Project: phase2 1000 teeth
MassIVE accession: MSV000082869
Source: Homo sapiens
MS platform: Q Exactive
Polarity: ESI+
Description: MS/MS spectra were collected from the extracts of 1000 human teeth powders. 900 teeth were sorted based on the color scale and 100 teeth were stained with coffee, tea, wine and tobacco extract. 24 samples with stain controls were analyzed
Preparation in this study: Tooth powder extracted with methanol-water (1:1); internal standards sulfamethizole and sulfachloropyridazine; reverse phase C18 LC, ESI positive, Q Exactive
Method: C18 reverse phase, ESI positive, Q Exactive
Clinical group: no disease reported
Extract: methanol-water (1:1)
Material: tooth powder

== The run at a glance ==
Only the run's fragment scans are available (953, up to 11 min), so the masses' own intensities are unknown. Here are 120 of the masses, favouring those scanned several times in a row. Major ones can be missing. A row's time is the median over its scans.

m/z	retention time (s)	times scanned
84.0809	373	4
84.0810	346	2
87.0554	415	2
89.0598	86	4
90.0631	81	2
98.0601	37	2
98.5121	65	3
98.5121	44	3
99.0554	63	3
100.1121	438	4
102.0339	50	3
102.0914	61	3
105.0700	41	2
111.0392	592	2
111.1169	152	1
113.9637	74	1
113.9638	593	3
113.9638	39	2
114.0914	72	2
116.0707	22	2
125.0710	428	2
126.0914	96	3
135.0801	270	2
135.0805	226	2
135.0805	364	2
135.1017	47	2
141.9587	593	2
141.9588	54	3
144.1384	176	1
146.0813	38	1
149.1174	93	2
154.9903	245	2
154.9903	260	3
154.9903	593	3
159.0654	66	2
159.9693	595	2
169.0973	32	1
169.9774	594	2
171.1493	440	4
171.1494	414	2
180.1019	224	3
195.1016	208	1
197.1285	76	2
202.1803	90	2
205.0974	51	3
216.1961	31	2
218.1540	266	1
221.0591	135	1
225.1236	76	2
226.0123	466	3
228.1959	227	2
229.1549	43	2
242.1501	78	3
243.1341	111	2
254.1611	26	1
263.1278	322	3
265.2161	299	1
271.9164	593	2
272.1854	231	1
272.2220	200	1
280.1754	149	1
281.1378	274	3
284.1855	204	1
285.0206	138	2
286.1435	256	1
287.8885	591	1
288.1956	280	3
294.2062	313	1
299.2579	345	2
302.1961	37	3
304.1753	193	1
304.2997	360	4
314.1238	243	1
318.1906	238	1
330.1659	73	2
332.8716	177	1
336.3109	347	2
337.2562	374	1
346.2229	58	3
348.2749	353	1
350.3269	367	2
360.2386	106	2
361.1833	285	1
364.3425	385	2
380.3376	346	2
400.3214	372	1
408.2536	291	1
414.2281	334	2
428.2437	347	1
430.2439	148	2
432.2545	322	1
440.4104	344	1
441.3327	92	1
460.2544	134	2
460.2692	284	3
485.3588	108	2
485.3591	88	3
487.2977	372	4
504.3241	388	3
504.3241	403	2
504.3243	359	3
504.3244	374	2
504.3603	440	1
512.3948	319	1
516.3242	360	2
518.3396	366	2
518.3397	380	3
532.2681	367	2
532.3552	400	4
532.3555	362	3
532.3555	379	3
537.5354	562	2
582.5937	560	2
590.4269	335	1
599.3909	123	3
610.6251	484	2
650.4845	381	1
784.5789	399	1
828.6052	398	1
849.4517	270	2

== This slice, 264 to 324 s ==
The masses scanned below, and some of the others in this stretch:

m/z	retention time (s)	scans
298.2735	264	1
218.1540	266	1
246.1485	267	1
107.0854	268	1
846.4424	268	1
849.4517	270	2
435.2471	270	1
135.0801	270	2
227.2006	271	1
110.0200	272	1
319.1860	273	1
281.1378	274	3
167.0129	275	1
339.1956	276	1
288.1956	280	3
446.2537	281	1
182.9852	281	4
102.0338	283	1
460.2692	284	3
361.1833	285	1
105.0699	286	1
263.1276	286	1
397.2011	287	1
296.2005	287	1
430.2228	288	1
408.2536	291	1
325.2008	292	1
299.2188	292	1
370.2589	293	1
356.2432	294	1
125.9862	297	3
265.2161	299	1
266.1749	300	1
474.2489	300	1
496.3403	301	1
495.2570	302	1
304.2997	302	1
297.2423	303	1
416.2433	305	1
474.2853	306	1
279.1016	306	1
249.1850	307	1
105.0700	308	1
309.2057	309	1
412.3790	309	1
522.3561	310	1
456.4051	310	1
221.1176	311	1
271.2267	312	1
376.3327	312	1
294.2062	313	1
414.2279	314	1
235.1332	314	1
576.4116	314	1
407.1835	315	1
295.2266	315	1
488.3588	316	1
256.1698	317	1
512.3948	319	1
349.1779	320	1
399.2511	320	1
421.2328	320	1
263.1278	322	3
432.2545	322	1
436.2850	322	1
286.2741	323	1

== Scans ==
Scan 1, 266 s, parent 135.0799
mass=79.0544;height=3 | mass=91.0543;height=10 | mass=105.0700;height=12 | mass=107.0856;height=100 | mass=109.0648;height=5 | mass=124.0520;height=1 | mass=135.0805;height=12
Ion C9H11O+, likely [M+H]+ of C9H10O; structure open.
Peak assignments:
  m/z 91.0543 C7H7+ (loss of C2H4O)
  m/z 105.0700 C8H9+ (loss of CH2O)
  m/z 107.0856 C8H11+ (loss of CO)
  m/z 109.0648 C7H9O+ (loss of C2H2)
  m/z 135.0805 C9H11O+ precursor
Candidates for C9H10O [M+H]+, with the chance of each:
  3,4-Dimethylbenzaldehyde, Cc1ccc(C=O)cc1C: 15%
  2,4-Dimethylbenzaldehyde, Cc1ccc(C=O)c(C)c1: 7%
  3,5-Dimethylbenzaldehyde, Cc1cc(C)cc(C=O)c1: 4%
  something else: 74%

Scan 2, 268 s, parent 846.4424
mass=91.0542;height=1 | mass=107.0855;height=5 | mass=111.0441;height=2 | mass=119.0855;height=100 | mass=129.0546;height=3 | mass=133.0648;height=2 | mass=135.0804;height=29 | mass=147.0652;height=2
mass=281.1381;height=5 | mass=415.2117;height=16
Tentatively Dimethyldibenzylidene sorbitol, Cc1ccc(C2OC3COC(c4ccc(C)c(C)c4)OC3C(C(O)CO)O2)cc1C or a related isomer (C24H30O6, [2M+NH4]+). This ion alone may not settle the call.
Peak assignments:
  m/z 107.0855 C8H11+
  m/z 119.0855 C9H11+
  m/z 135.0804 C9H11O+
  m/z 281.1381 C15H21O5+
  m/z 415.2117 C24H31O6+

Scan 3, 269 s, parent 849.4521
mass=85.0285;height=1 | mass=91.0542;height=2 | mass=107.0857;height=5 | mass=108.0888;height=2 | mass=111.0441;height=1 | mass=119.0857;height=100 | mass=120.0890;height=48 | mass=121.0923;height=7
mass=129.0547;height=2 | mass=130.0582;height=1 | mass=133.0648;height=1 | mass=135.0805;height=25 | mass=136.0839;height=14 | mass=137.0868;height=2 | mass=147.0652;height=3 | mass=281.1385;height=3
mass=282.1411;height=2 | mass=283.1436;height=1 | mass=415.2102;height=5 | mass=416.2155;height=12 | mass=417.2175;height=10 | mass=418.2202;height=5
By mass alone: 135.0805 C9H11O+, 119.0857 C9H11+.

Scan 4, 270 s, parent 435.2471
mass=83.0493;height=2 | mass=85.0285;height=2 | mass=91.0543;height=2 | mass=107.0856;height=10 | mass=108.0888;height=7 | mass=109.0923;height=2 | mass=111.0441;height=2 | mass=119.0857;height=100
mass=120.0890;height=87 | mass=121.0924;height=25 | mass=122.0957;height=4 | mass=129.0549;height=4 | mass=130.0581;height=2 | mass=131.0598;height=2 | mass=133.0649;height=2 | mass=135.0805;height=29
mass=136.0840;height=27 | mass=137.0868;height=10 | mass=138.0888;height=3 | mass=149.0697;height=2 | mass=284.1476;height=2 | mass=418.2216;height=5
By mass alone: 135.0805 C9H11O+, 119.0857 C9H11+, 107.0856 C8H11+. Tentative formulas, best first: C21H36N2NaO6+ 0.09.

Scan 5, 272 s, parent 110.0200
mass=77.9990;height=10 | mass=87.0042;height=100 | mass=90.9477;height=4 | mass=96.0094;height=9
Likely inorganic or metal-containing ion. A better scan would help confirm this.

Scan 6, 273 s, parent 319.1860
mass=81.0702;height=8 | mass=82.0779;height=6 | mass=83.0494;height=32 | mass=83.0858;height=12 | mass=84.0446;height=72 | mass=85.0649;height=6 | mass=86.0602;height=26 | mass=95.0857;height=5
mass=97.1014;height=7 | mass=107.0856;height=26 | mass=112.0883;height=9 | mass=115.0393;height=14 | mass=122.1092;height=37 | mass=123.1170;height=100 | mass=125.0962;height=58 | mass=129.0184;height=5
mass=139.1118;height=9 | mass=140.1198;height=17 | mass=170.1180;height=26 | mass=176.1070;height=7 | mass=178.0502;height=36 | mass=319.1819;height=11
Ion C14H27N2O6+, likely [M+NH4]+ of C14H23NO6; structure open. This ion alone may not settle the call.
Peak assignments:
  m/z 81.0702 C6H9+
  m/z 83.0494 C5H7O+
  m/z 83.0858 C6H11+
  m/z 84.0446 C4H6NO+
  m/z 85.0649 C5H9O+
  m/z 86.0602 C4H8NO+
  m/z 95.0857 C7H11+
  m/z 97.1014 C7H13+
  m/z 107.0856 C8H11+
  m/z 115.0393 C5H7O3+
  m/z 123.1170 C9H15+ (loss of C5H12N2O6)
  m/z 125.0962 C8H13O+ (loss of C6H14N2O5)
  m/z 129.0184 C5H5O4+ (loss of C9H22N2O2)
  m/z 139.1118 C9H15O+ (loss of C5H12N2O5)
  m/z 170.1180 C9H16NO2+ (loss of C5H11NO4)
  m/z 176.1070 C11H14NO+

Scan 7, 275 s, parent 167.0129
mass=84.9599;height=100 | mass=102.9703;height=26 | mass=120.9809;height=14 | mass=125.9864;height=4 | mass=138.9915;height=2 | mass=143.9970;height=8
Likely inorganic or metal-containing ion.

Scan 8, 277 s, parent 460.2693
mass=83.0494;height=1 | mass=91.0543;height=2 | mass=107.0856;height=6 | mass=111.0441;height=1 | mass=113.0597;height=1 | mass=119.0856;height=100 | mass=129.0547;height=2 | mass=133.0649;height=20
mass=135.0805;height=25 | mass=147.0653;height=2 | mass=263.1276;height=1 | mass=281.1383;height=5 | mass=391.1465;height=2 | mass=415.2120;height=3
Tentatively N=C(N)c1ccc(OCCCC2CCN(CCCOc3ccc(C(=N)N)cc3)CC2)cc1 (C25H35N5O2, [M+Na]+). A better scan would help confirm this.
Peak assignments:
  m/z 107.0856 C8H11+
  m/z 119.0856 C9H11+
  m/z 133.0649 C9H9O+
  m/z 135.0805 C9H11O+
  m/z 281.1383 C14H18N4NaO+ (loss of C11H17NO)
Candidates for C25H35N5O2 [M+Na]+, with the chance of each:
  N=C(N)c1ccc(OCCCC2CCN(CCCOc3ccc(C(=N)N)cc3)CC2)cc1: 59%
  something else: 41%

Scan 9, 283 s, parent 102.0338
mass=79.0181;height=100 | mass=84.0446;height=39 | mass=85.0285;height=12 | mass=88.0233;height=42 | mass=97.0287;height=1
No confident match or formula.

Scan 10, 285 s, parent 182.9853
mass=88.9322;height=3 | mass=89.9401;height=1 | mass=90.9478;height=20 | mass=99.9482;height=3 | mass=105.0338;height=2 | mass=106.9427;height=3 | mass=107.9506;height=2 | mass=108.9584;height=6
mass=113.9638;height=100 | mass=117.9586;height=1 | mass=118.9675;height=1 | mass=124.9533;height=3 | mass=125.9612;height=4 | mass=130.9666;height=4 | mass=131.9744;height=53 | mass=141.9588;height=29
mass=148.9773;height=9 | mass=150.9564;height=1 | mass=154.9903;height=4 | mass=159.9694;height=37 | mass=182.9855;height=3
Reads as iron adduct ion (FeC5H7N2O2+).

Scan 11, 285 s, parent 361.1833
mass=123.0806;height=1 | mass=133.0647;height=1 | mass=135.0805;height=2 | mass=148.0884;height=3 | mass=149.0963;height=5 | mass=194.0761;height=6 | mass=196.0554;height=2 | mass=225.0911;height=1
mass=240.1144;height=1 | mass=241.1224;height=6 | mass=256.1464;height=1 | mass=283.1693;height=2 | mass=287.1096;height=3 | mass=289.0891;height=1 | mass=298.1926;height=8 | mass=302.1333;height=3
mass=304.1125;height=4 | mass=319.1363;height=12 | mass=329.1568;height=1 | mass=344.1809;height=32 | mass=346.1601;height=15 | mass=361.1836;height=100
Precursor loses C3H6 to 319.1363. Tentative formulas, best first: C21H29O3S+ 0.88. If C21H29O3S+: fragment formulas: 329.1568 C20H25O2S+, 319.1363 C18H23O3S+, 287.1096 C17H19O2S+, 283.1693 C19H23O2+, 241.1224 C16H17O2+, 225.0911 C15H13O2+, 149.0963 C10H13O+, 135.0805 C9H11O+.

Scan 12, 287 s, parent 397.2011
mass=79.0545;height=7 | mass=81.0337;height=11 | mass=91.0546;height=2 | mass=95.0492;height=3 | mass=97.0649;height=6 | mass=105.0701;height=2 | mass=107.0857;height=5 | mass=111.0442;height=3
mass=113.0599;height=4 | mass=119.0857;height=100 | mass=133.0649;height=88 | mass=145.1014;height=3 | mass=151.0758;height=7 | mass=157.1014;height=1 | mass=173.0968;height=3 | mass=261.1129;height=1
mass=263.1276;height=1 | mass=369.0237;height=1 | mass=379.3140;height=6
Composition C24H29O5+; not identified further. A better scan would help confirm this.
Peak assignments:
  m/z 79.0545 C6H7+
  m/z 81.0337 C5H5O+
  m/z 97.0649 C6H9O+
  m/z 107.0857 C8H11+
  m/z 113.0599 C6H9O2+
  m/z 119.0857 C9H11+
  m/z 133.0649 C9H9O+
  m/z 151.0758 C9H11O2+

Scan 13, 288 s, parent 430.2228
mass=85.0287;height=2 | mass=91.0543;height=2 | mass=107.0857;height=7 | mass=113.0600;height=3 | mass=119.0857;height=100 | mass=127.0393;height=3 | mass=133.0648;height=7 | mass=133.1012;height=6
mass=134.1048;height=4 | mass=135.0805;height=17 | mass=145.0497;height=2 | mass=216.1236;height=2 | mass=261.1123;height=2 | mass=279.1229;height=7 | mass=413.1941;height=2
Ion C24H32NO6+, likely [M+NH4]+ of C24H28O6; structure open.
Peak assignments:
  m/z 107.0857 C8H11+
  m/z 119.0857 C9H11+
  m/z 133.0648 C9H9O+
  m/z 133.1012 C10H13+
  m/z 135.0805 C9H11O+
  m/z 279.1229 C15H19O5+ (loss of C9H13NO)

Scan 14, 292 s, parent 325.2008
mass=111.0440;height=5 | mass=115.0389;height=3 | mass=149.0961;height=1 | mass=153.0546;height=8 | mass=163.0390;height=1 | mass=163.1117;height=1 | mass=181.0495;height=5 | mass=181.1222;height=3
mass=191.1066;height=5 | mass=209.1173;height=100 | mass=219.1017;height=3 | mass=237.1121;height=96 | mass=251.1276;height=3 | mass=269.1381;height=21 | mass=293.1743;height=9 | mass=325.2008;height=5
Ion C18H29O5+, likely [M+H]+ of C18H28O5; structure open.
Peak assignments:
  m/z 111.0440 C6H7O2+
  m/z 153.0546 C8H9O3+ (loss of C10H20O2)
  m/z 181.0495 C9H9O4+ (loss of C9H20O)
  m/z 191.1066 C12H15O2+ (loss of C6H14O3)
  m/z 209.1173 C12H17O3+ (loss of C6H12O2)
  m/z 237.1121 C13H17O4+ (loss of C5H12O)
  m/z 269.1381 C14H21O5+ (loss of C4H8)
  m/z 293.1743 C17H25O4+ (loss of CH4O)
  m/z 325.2008 C18H29O5+ precursor

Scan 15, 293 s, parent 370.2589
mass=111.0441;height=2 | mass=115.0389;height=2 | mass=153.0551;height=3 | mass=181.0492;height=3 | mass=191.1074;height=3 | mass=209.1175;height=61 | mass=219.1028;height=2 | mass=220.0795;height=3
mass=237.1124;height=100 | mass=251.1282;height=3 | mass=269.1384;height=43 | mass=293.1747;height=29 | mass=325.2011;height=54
Ion formula probably C20H36NO5+.
Peak assignments:
  m/z 209.1175 C12H17O3+ (loss of C8H19NO2)
  m/z 269.1384 C14H21O5+ (loss of C6H15N)
  m/z 293.1747 C17H25O4+
  m/z 325.2011 C18H29O5+ (loss of C2H7N)

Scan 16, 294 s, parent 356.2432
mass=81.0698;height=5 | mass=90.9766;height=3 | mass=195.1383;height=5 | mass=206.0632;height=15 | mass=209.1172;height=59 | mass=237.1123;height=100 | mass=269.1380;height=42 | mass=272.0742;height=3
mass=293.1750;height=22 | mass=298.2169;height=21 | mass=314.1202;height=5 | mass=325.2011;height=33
Ion C19H34NO5+, likely [M+NH4]+ of C19H30O5; structure open. A better scan would help confirm this.
Peak assignments:
  m/z 81.0698 C6H9+
  m/z 195.1383 C12H19O2+ (loss of C7H15NO3)
  m/z 209.1172 C12H17O3+ (loss of C7H17NO2)
  m/z 269.1380 C14H21O5+ (loss of C5H13N)
  m/z 293.1750 C17H25O4+
  m/z 325.2011 C18H29O5+ (loss of CH5N)

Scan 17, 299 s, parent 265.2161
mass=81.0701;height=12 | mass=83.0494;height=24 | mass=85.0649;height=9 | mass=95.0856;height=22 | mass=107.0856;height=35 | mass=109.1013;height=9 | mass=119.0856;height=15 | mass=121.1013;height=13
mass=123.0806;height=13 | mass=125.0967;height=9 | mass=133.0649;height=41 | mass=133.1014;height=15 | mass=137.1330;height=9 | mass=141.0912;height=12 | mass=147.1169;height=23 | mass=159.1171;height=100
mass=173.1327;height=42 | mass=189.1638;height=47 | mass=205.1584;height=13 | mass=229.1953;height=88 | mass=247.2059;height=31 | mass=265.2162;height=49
Composition C17H29O2+; not identified further.
Peak assignments:
  m/z 81.0701 C6H9+ (loss of C11H20O2)
  m/z 83.0494 C5H7O+ (loss of C12H22O)
  m/z 85.0649 C5H9O+ (loss of C12H20O)
  m/z 95.0856 C7H11+ (loss of C10H18O2)
  m/z 107.0856 C8H11+ (loss of C9H18O2)
  m/z 109.1013 C8H13+ (loss of C9H16O2)
  m/z 119.0856 C9H11+ (loss of C8H18O2)
  m/z 121.1013 C9H13+ (loss of C8H16O2)
  m/z 123.0806 C8H11O+ (loss of C9H18O)
  m/z 125.0967 C8H13O+ (loss of C9H16O)
  m/z 133.0649 C9H9O+
  m/z 133.1014 C10H13+ (loss of C7H16O2)
  m/z 137.1330 C10H17+ (loss of C7H12O2)
  m/z 141.0912 C8H13O2+ (loss of C9H16)
  m/z 147.1169 C11H15+ (loss of C6H14O2)
  m/z 189.1638 C14H21+ (loss of C3H8O2)
  m/z 205.1584 C14H21O+ (loss of C3H8O)
  m/z 229.1953 C17H25+ (loss of 2 H2O)
  m/z 247.2059 C17H27O+ (loss of H2O)
  m/z 265.2162 C17H29O2+ precursor

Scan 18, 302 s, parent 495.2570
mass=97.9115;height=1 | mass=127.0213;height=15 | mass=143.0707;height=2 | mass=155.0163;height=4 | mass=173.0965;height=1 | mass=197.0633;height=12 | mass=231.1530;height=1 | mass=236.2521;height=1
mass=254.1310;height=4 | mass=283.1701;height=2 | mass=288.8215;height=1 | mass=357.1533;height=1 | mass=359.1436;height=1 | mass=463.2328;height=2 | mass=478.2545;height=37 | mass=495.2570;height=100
Tentative formulas, best first: C30H39O4S+ 0.23.

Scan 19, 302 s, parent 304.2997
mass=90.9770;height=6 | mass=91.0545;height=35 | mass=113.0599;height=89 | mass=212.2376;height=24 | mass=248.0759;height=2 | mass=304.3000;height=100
Composition C21H38N+; not identified further.

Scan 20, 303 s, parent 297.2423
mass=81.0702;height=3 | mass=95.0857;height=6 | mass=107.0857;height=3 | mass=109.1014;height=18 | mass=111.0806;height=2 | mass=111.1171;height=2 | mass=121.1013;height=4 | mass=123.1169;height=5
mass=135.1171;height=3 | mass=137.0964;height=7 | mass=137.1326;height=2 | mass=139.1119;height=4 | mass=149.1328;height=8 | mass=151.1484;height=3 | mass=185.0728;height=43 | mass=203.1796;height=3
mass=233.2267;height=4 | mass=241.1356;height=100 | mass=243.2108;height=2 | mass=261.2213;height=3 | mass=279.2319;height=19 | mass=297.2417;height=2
Ion C18H33O3+, likely [M+H]+ of C18H32O3; structure open. Some main peaks are unassigned, so the spectrum may be mixed.

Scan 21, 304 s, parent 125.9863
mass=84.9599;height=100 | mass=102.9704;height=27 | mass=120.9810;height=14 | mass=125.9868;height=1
Reads as calcium adduct ion (CaC3H4NO2+).

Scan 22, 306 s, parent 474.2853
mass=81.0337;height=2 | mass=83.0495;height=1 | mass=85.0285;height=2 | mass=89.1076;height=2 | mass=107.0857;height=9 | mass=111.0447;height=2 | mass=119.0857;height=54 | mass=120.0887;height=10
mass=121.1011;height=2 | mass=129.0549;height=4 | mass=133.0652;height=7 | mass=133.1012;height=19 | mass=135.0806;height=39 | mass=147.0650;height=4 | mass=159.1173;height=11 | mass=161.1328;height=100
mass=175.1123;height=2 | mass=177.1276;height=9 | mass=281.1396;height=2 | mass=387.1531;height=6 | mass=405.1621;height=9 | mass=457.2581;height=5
Ion C27H40NO6+, likely [M+NH4]+ of C27H36O6; structure open.
Peak assignments:
  m/z 107.0857 C8H11+
  m/z 119.0857 C9H11+
  m/z 133.0652 C9H9O+
  m/z 133.1012 C10H13+
  m/z 135.0806 C9H11O+
  m/z 147.0650 C6H11O4+
  m/z 159.1173 C12H15+
  m/z 161.1328 C12H17+
  m/z 177.1276 C12H17O+
  m/z 457.2581 C27H37O6+ (loss of NH3)

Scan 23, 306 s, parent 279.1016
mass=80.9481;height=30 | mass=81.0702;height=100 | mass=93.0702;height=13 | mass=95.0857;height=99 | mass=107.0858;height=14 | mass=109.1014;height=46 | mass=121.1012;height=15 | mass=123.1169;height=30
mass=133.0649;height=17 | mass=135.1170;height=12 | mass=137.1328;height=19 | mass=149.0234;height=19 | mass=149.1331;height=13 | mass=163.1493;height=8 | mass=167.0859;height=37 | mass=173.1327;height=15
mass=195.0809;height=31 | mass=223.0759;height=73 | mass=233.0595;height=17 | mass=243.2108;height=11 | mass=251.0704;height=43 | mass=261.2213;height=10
Ion formula probably C18H15O3+.
Peak assignments:
  m/z 81.0702 C6H9+ (loss of C12H6O3)
  m/z 93.0702 C7H9+ (loss of C11H6O3)
  m/z 133.0649 C9H9O+ (loss of C9H6O2)
  m/z 149.0234 C8H5O3+ (loss of C10H10)
  m/z 167.0859 C13H11+ (loss of C5H4O3)
  m/z 195.0809 C14H11O+ (loss of C4H4O2)
  m/z 223.0759 C15H11O2+ (loss of C3H4O)
  m/z 233.0595 C16H9O2+ (loss of C2H6O)
  m/z 251.0704 C16H11O3+ (loss of C2H4)

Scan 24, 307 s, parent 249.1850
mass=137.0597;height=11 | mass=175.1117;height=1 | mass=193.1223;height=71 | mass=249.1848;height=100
Likely 3',5'-Bis(tert-butyl)-4'-hydroxyacetophenone, CC(=O)c1cc(C(C)(C)C)c(O)c(C(C)(C)C)c1 (C16H24O2, [M+H]+).
Peak assignments:
  m/z 137.0597 C8H9O2+ (loss of C8H16)
  m/z 193.1223 C12H17O2+ (*c1cc(C(C)=O)cc(C(C)(C)C)c1O)
  m/z 249.1848 C16H25O2+ precursor
Candidates for C16H24O2 [M+H]+, with the chance of each:
  3',5'-Bis(tert-butyl)-4'-hydroxyacetophenone, CC(=O)c1cc(C(C)(C)C)c(O)c(C(C)(C)C)c1: 86%
  1-(3,5-dibutyl-4-hydroxyphenyl)ethanone, CCCCc1cc(C(C)=O)cc(CCCC)c1O: 4%
  something else: 10%

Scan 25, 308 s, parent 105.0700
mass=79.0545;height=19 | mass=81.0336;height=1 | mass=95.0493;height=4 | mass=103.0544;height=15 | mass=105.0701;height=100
Composition C8H9+; not identified further.

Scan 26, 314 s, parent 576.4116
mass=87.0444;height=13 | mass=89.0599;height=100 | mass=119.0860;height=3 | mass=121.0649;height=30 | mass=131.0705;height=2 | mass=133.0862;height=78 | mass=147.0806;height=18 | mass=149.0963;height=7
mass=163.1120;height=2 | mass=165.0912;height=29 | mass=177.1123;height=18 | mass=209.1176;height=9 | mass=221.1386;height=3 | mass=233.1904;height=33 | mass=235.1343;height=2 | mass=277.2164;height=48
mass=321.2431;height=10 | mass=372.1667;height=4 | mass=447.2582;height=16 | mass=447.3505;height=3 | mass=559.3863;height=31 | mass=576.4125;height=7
Tentatively Anapoe-X-114, CC(C)(C)CC(C)(C)c1ccc(OCCOCCOCCOCCOCCOCCOCCOCCO)cc1 (C30H54O9, [M+NH4]+).
Peak assignments:
  m/z 87.0444 C4H7O2+
  m/z 89.0599 C4H9O2+
  m/z 121.0649 C8H9O+
  m/z 133.0862 C6H13O3+
  m/z 147.0806 C10H11O+
  m/z 149.0963 C10H13O+
  m/z 165.0912 C10H13O2+
  m/z 177.1123 C8H17O4+
  m/z 209.1176 C12H17O3+
  m/z 233.1904 C16H25O+
  m/z 277.2164 C18H29O2+
  m/z 447.2582 C22H39O9+ (loss of C8H19N)
  m/z 559.3863 C30H55O9+ (loss of NH3)
  m/z 576.4125 C30H58NO9+ precursor
Candidates for C30H54O9 [M+NH4]+, with the chance of each:
  Anapoe-X-114, CC(C)(C)CC(C)(C)c1ccc(OCCOCCOCCOCCOCCOCCOCCOCCO)cc1: 53%
  CCCCCCCCc1ccc(OCCOCCOCCOCCOCCOCCOCCOCCO)cc1: 11%
  something else: 36%

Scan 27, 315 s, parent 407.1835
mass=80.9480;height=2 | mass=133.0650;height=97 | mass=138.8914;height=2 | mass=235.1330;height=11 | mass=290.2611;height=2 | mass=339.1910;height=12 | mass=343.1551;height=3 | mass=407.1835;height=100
Ion C23H28NaO5+, likely [M+Na]+ of C23H28O5; structure open. This ion alone may not settle the call.
Peak assignments:
  m/z 133.0650 C9H9O+
  m/z 235.1330 C14H19O3+ (loss of C9H9NaO2)
  m/z 407.1835 C23H28NaO5+ precursor

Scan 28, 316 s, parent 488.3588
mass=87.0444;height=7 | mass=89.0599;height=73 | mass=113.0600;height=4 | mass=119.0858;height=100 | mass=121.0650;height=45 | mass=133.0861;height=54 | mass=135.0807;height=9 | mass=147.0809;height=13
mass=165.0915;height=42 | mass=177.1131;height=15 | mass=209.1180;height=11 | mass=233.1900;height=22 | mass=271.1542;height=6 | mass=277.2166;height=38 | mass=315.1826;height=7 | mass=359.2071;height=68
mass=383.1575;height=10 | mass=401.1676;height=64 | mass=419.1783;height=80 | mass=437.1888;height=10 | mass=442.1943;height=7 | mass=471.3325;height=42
Likely CC(C)(C)CC(C)(C)c1ccc(OCCOCCOCCOCCOCCOCCO)cc1 (C26H46O7, [M+NH4]+).
Peak assignments:
  m/z 87.0444 C4H7O2+
  m/z 113.0600 C6H9O2+
  m/z 119.0858 C9H11+
  m/z 121.0650 C8H9O+
  m/z 135.0807 C9H11O+
  m/z 147.0809 C10H11O+
  m/z 165.0915 C10H13O2+
  m/z 209.1180 C12H17O3+
  m/z 233.1900 C16H25O+ (*CCOc1ccc(C(C)(C)CC(C)(C)C)cc1)
  m/z 271.1542 C14H23O5+
  m/z 359.2071 C18H31O7+ (*c1ccc(OCCOCCOCCOCCOCCOCCO)cc1)
  m/z 471.3325 C26H47O7+ (loss of NH3)
Candidates for C26H46O7 [M+NH4]+, with the chance of each:
  CC(C)(C)CC(C)(C)c1ccc(OCCOCCOCCOCCOCCOCCO)cc1: 74%
  something else: 26%

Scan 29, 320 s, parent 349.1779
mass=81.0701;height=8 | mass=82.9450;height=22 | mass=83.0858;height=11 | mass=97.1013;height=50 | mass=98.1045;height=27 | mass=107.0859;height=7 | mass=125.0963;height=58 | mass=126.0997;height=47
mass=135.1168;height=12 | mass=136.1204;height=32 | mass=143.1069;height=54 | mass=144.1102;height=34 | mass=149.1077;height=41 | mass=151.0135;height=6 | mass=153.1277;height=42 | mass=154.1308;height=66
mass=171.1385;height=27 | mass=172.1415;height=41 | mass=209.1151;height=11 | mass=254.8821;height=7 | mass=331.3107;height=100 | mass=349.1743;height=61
Composition C21H26NaO3+; not identified further. This ion alone may not settle the call.

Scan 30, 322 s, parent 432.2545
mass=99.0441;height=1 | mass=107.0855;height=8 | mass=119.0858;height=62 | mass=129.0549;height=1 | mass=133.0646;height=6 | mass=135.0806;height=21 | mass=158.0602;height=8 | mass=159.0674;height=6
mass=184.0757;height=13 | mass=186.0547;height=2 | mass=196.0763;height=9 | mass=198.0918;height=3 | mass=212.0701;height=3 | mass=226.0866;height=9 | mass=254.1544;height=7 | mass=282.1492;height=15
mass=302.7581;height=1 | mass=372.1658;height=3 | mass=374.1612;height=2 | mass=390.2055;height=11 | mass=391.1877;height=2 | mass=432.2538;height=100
By mass alone: 135.0806 C9H11O+, 119.0858 C9H11+, 107.0855 C8H11+. Tentative formulas, best first: C28H34NO3+ 0.36.

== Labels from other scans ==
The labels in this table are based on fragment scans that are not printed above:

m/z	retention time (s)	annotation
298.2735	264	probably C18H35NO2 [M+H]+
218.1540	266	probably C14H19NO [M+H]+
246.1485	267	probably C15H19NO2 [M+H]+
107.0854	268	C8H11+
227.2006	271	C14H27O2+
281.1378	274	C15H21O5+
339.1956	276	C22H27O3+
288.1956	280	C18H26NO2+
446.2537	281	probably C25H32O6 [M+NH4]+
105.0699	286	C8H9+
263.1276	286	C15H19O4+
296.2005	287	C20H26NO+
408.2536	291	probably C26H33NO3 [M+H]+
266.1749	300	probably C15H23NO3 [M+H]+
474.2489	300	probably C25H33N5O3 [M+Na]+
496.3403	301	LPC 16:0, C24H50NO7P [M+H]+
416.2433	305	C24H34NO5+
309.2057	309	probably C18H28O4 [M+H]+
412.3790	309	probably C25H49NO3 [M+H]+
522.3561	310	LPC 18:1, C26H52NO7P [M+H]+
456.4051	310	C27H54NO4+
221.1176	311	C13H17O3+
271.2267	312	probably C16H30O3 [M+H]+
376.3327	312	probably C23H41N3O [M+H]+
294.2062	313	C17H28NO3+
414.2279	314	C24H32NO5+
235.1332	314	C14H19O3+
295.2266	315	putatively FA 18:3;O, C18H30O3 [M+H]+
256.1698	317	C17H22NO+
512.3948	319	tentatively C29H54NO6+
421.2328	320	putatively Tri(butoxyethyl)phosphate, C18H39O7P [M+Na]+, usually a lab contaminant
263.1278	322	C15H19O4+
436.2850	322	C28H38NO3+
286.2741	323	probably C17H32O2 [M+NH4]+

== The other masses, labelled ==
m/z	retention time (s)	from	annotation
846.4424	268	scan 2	tentatively Dimethyldibenzylidene sorbitol or an isomer, C24H30O6 [2M+NH4]+
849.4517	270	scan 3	no label
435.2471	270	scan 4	no label
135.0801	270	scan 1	probably C9H10O [M+H]+
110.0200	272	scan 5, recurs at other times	probably an inorganic or metal-containing ion (perhaps background, or a peak's tail)
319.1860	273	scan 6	probably C14H23NO6 [M+NH4]+
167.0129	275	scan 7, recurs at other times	probably an inorganic or metal-containing ion (perhaps background, or a peak's tail)
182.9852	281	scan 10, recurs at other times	probably an iron adduct ion (perhaps background, or a peak's tail)
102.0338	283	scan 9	no label
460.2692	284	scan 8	tentatively N=C(N)c1ccc(OCCCC2CCN(CCCOc3ccc(C(=N)N)cc3)CC2)cc1, C25H35N5O2 [M+Na]+
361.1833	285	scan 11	no label
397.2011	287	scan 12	probably C24H29O5+
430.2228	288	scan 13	probably C24H28O6 [M+NH4]+
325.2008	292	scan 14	probably C18H28O5 [M+H]+
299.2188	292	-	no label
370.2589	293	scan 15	tentatively C20H36NO5+
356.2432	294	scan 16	probably C19H30O5 [M+NH4]+
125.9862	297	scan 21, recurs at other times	probably a calcium adduct ion (perhaps background, or a peak's tail)
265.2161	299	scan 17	C17H29O2+
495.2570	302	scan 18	no label
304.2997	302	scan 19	probably C21H38N+
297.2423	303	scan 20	probably C18H32O3 [M+H]+ (the spectrum may be mixed)
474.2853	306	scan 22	probably C27H36O6 [M+NH4]+
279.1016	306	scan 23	tentatively C18H15O3+
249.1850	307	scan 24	likely 3',5'-Bis(tert-butyl)-4'-hydroxyacetophenone, C16H24O2 [M+H]+, usually a lab contaminant
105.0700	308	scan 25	probably C8H9+
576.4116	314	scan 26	tentatively Anapoe-X-114, C30H54O9 [M+NH4]+, usually a lab contaminant
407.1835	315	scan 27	probably C23H28O5 [M+Na]+
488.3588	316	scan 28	likely CC(C)(C)CC(C)(C)c1ccc(OCCOCCOCCOCCOCCOCCO)cc1, C26H46O7 [M+NH4]+, usually a lab contaminant
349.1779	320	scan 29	probably C21H26NaO3+
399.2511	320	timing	probably [M+H]+ of the molecule that gives 421.2328 (putatively Tri(butoxyethyl)phosphate), usually a lab contaminant
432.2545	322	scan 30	no label

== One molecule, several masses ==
- At 320 s, 2 masses probably come from one molecule, putatively Tri(butoxyethyl)phosphate (C18H39O7P), usually a lab contaminant: 421.2328 [M+Na]+ and 399.2511 [M+H]+.